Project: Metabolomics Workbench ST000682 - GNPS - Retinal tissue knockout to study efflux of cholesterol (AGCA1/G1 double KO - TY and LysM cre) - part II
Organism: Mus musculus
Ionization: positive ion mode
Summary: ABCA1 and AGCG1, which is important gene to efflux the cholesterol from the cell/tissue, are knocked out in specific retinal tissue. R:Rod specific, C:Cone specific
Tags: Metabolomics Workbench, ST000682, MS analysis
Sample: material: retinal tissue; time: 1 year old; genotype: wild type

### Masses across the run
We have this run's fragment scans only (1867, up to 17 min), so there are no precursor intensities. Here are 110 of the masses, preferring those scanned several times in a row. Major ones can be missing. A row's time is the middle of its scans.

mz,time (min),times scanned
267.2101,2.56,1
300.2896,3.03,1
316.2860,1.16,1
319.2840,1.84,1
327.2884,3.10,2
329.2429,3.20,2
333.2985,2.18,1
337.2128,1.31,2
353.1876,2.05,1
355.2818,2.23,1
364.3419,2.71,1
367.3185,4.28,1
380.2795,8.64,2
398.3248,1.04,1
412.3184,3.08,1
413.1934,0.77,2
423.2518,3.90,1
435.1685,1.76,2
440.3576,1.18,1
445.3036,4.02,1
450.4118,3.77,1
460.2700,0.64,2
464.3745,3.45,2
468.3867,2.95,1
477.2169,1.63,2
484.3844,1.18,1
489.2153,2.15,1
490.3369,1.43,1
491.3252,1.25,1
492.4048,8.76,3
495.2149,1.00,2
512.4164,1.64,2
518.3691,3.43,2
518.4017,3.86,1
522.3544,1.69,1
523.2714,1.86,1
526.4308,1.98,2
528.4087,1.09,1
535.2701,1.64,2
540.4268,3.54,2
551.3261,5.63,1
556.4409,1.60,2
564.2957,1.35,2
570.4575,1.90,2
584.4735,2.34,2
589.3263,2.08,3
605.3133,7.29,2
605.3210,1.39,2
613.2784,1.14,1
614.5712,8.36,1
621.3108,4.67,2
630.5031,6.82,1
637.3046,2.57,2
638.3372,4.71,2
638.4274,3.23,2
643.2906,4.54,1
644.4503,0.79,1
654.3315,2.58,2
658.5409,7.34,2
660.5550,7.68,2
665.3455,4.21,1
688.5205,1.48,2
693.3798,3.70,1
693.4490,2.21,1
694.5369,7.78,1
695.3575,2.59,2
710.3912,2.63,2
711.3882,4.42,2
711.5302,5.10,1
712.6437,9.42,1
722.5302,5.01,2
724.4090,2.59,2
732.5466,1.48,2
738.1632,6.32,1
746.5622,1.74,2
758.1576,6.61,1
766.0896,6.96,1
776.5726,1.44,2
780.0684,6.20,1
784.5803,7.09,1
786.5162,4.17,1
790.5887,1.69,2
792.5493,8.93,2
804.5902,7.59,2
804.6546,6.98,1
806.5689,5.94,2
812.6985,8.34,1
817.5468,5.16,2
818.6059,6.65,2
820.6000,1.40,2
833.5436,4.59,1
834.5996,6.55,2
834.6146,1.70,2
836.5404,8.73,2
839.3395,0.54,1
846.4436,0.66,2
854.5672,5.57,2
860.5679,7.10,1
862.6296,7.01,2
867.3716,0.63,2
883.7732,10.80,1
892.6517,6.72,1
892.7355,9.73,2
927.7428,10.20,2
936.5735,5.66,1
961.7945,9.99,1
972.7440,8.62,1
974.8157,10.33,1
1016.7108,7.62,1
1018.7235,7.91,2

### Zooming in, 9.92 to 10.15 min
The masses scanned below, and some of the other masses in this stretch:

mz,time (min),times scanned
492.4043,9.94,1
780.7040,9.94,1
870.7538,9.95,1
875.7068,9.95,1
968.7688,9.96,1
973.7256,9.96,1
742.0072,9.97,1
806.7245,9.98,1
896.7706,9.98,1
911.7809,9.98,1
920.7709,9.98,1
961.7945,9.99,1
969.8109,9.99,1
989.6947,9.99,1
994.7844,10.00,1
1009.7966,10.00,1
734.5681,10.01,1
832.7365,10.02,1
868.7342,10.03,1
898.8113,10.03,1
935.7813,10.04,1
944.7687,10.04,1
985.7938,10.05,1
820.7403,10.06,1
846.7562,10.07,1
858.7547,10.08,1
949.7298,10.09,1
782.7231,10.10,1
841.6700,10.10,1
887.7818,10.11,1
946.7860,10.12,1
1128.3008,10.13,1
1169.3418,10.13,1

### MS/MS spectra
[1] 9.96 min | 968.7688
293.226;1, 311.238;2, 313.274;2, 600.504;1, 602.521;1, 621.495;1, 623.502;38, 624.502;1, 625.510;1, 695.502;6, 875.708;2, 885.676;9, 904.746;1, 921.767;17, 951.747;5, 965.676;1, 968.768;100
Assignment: Lipid: TG 60:12 (C63H98O6, [M+NH4]+).
Fragment ions: 968.768 C63H102NO6+ precursor; 951.747 C63H99O6+ (NH3 lost); 875.708 C57H95O6+ (C6H7N lost); 695.502 C47H67O4+; 623.502 C41H67O4+; 313.274 C19H37O3+; 311.238 C22H31O+

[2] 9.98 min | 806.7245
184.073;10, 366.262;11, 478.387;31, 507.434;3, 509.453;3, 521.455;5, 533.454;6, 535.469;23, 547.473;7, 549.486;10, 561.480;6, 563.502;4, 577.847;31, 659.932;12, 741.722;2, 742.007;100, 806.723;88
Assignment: Best ion formula, uncertain: C50H96NO6+.

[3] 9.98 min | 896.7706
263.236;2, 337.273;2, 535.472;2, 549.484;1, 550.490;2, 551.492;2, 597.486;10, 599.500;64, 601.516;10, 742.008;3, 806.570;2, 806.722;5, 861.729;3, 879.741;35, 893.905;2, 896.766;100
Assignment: Lipid: TG 54:6 (C57H98O6, [M+NH4]+).
Fragment ions: 896.766 C57H102NO6+ precursor; 879.741 C57H99O6+ (NH3 lost); 861.729 C57H97O5+ (H2O + NH3 lost); 597.486 C39H65O4+

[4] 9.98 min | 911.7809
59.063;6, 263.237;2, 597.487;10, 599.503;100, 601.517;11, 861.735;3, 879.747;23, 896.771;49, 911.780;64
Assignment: Ion formula C57H103N2O6+; adduct and structure open. Another ion of the same compound would help confirm this.

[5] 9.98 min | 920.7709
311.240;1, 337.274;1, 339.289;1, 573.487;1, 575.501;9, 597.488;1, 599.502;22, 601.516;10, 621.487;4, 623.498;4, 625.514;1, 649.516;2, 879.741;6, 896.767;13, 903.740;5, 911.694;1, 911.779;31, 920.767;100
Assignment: Ion formula C59H102NO6+; adduct and structure open. Likely class: Glycerolipids.
Fragment ions: 920.767 C59H102NO6+ precursor; 903.740 C59H99O6+ (NH3 lost); 879.741 C57H99O6+ (C2H3N lost); 649.516 C43H69O4+; 621.487 C41H65O4+; 601.516 C39H69O4+; 599.502 C39H67O4+; 597.488 C39H65O4+; 575.501 C37H67O4+; 573.487 C37H65O4+

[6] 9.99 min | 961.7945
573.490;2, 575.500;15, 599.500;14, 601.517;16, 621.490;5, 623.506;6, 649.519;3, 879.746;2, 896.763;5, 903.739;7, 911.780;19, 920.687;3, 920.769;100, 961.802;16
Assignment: Ion formula C61H105N2O6+; adduct and structure open. Another ion of the same compound would help confirm this.
Fragment ions: 961.802 C61H105N2O6+ precursor; 920.769 C59H102NO6+ (C2H3N lost); 911.780 C57H103N2O6+ (C4H2 lost); 623.506 C41H67O4+; 621.490 C41H65O4+; 575.500 C32H67N2O6+

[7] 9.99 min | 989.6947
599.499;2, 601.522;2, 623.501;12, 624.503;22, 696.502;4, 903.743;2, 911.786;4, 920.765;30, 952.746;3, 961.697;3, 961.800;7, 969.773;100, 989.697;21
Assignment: Elutes with scan 1, and together they fit one molecule, C63H98O6, as [M+NH4]+ there and [M+K]+ here. That would make the ion C63H98KO6+.

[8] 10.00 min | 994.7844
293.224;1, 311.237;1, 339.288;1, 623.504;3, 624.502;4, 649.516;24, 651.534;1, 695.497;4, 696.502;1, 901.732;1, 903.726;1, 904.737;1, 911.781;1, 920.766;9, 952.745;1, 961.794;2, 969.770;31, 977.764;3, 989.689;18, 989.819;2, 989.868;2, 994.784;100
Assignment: Best ion formula, uncertain: C65H104NO6+.

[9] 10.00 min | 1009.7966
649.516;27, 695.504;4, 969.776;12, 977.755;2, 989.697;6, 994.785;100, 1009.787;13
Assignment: Ion formula C65H105N2O6+; adduct and structure open. Another ion of the same compound would help confirm this.

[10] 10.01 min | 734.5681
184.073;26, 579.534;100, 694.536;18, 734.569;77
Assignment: C40H81NO8P+; most likely C40H80NO8P as [M+H]+. No structure assigned.
Fragment ions: 734.569 C40H81NO8P+ precursor; 694.536 C37H77NO8P+ (C3H4 lost); 579.534 C37H71O4+; 184.073 C5H15NO4P+

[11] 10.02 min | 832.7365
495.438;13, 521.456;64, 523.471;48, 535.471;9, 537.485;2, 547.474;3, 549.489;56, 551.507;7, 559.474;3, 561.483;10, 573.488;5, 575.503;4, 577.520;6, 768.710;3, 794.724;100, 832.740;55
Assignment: Ion formula C52H98NO6+; adduct and structure open.
Fragment ions: 832.740 C52H98NO6+ precursor; 794.724 C49H96NO6+ (C3H2 lost); 577.520 C37H69O4+; 575.503 C37H67O4+; 573.488 C37H65O4+; 551.507 C35H67O4+; 549.489 C35H65O4+; 535.471 C34H63O4+; 523.471 C33H63O4+; 521.456 C33H61O4+

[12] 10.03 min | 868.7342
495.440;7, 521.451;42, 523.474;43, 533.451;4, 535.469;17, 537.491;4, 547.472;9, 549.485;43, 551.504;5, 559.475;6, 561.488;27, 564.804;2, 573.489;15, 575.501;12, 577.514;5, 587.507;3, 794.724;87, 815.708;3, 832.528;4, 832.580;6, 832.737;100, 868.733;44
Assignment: Ion formula C53H99NNaO6+; adduct and structure open. Another ion of the same compound would help confirm this.
Fragment ions: 868.733 C53H99NNaO6+ precursor; 577.514 C35H70NaO4+; 559.475 C36H63O4+; 549.485 C33H66NaO4+; 537.491 C34H65O4+; 535.469 C32H64NaO4+; 523.474 C33H63O4+

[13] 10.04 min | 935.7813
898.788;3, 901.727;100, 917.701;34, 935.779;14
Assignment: Ion formula C59H103N2O6+; adduct and structure open. Another ion of the same compound would help confirm this. Some main peaks are unassigned, so the spectrum may be mixed.

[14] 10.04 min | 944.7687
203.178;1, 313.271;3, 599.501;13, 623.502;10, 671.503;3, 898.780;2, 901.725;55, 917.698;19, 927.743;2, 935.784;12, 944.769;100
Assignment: Level 3: TG 58:10 | C61H98O6 | [M+NH4]+. Sum composition; the individual chains are not resolved.
Fragment ions: 944.769 C61H102NO6+ precursor; 927.743 C61H99O6+ (NH3 lost); 901.725 C59H97O6+ (C2H5N lost); 671.503 C45H67O4+; 623.502 C41H67O4+; 599.501 C39H67O4+

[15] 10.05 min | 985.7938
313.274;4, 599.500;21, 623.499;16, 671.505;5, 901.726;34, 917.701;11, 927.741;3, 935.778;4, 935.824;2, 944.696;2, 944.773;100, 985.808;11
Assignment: Ion formula C63H105N2O6+; adduct and structure open. Another ion of the same compound would help confirm this.
Fragment ions: 985.808 C63H105N2O6+ precursor; 944.773 C61H102NO6+ (C2H3N lost); 935.778 C59H103N2O6+ (C4H2 lost); 901.726 C59H97O6+ (C4H8N2 lost); 671.505 C45H67O4+; 623.499 C36H67N2O6+

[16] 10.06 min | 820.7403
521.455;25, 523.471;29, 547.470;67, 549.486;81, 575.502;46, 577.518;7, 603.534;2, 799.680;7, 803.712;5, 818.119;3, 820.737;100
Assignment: Level 3: TG 48:2 | C51H94O6 | [M+NH4]+.
Fragment ions: 820.737 C51H98NO6+ precursor; 803.712 C51H95O6+ (NH3 lost); 577.518 C37H69O4+; 575.502 C37H67O4+; 549.486 C35H65O4+; 547.470 C35H63O4+; 523.471 C33H63O4+; 521.455 C33H61O4+

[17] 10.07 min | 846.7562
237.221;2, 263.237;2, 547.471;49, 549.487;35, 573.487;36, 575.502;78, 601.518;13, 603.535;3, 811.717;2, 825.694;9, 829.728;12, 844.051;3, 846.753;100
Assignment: Lipid: TG 50:3 (C53H96O6, [M+NH4]+).
Fragment ions: 846.753 C53H100NO6+ precursor; 829.728 C53H97O6+ (NH3 lost); 601.518 C39H69O4+; 575.502 C37H67O4+; 573.487 C37H65O4+; 549.487 C35H65O4+; 547.471 C35H63O4+

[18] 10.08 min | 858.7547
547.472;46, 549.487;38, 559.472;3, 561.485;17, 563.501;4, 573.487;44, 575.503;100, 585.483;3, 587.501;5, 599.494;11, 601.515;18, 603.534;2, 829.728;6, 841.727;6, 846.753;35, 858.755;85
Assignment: Ion formula C54H100NO6+; adduct and structure open. Likely class: Glycerolipids.
Fragment ions: 858.755 C54H100NO6+ precursor; 841.727 C54H97O6+ (NH3 lost); 829.728 C53H97O6+ (CH3N lost); 599.494 C38H65NO4+•; 587.501 C38H67O4+; 575.503 C37H67O4+; 573.487 C37H65O4+; 549.487 C35H65O4+; 547.472 C35H63O4+

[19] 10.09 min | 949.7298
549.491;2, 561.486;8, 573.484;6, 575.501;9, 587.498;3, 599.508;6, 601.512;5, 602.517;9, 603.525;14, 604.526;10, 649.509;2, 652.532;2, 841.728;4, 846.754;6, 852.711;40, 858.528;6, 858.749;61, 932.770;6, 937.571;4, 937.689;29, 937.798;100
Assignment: Comes out with scan 14, and together they fit one molecule, C61H98O6, as [M+NH4]+ there and [M+Na]+ here. That would make the ion C61H98NaO6+.

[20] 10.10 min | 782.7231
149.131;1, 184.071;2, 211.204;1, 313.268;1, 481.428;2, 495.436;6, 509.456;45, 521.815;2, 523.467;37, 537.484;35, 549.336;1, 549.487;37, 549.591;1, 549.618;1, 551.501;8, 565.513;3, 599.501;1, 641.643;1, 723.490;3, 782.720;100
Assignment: triacylglycerol; TG 45:0; C48H92O6; [M+NH4]+.
Fragment ions: 782.720 C48H96NO6+ precursor; 551.501 C35H67O4+; 509.456 C32H61O4+; 481.428 C30H57O4+

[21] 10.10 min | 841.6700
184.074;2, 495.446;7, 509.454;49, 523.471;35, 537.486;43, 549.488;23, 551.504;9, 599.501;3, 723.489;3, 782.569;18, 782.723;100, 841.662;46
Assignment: Appears at about the same time as scan 16, and the two masses fit one molecule, C51H94O6, as [M+NH4]+ there and [M+K]+ here. So this ion is probably C51H94KO6+.
Fragment ions: 841.662 C51H94KO6+ precursor; 551.504 C35H67O4+; 549.488 C35H65O4+; 537.486 C34H65O4+; 523.471 C33H63O4+; 509.454 C32H61O4+

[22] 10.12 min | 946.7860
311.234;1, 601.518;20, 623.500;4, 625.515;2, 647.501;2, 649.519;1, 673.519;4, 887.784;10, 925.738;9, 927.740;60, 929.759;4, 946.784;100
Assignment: [M+NH4]+ of TG 58:9, C61H100O6 (rule-based lipid annotation).
Fragment ions: 946.784 C61H104NO6+ precursor; 929.759 C61H101O6+ (NH3 lost); 887.784 C60H103O4+ (CHNO2 lost); 673.519 C45H69O4+; 601.518 C39H69O4+

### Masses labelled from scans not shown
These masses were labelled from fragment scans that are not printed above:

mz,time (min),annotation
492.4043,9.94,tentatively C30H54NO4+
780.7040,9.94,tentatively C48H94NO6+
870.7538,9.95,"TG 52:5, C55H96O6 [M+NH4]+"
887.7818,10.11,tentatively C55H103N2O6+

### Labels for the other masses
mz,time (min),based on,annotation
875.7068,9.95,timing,probably [M+Na]+ of the molecule that gives 870.7538 (TG 52:5)
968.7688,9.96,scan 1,"TG 60:12, C63H98O6 [M+NH4]+"
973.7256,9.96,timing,probably [M+Na]+ of the molecule that gives 968.7688 (TG 60:12)
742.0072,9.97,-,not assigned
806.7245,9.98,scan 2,tentatively C50H96NO6+
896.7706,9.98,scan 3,"TG 54:6, C57H98O6 [M+NH4]+"
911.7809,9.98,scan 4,probably C57H103N2O6+
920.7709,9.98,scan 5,C59H102NO6+
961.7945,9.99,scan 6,probably C61H105N2O6+
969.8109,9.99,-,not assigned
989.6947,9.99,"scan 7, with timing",probably [M+K]+ of the molecule that gives 968.7688 (TG 60:12)
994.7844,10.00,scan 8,tentatively C65H104NO6+
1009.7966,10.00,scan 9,probably C65H105N2O6+
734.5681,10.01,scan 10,probably C40H80NO8P [M+H]+
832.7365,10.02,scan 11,C52H98NO6+
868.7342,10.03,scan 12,probably C53H99NNaO6+
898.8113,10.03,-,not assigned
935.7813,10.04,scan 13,probably C59H103N2O6+ (the spectrum may be mixed)
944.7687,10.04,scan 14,"TG 58:10, C61H98O6 [M+NH4]+"
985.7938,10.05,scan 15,probably C63H105N2O6+
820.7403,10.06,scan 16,"TG 48:2, C51H94O6 [M+NH4]+"
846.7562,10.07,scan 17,"TG 50:3, C53H96O6 [M+NH4]+"
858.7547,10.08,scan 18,C54H100NO6+
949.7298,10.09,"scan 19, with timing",probably [M+Na]+ of the molecule that gives 944.7687 (TG 58:10)
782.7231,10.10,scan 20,"TG 45:0, C48H92O6 [M+NH4]+"
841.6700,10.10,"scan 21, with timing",probably [M+K]+ of the molecule that gives 820.7403 (TG 48:2)
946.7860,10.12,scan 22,"TG 58:9, C61H100O6 [M+NH4]+"
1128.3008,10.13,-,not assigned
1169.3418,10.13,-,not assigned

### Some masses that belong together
- At 9.95 min, 2 masses probably come from one molecule, TG 52:5 (C55H96O6): 870.7538 [M+NH4]+ and 875.7068 [M+Na]+.
- At 9.96 min, 3 masses probably come from one molecule, TG 60:12 (C63H98O6): 968.7688 [M+NH4]+, 973.7256 [M+Na]+ and 989.6947 [M+K]+.
- At 10.04 min, 2 masses probably come from one molecule, TG 58:10 (C61H98O6): 944.7687 [M+NH4]+ and 949.7298 [M+Na]+.
- At 10.06 min, 2 masses probably come from one molecule, TG 48:2 (C51H94O6): 820.7403 [M+NH4]+ and 841.6700 [M+K]+.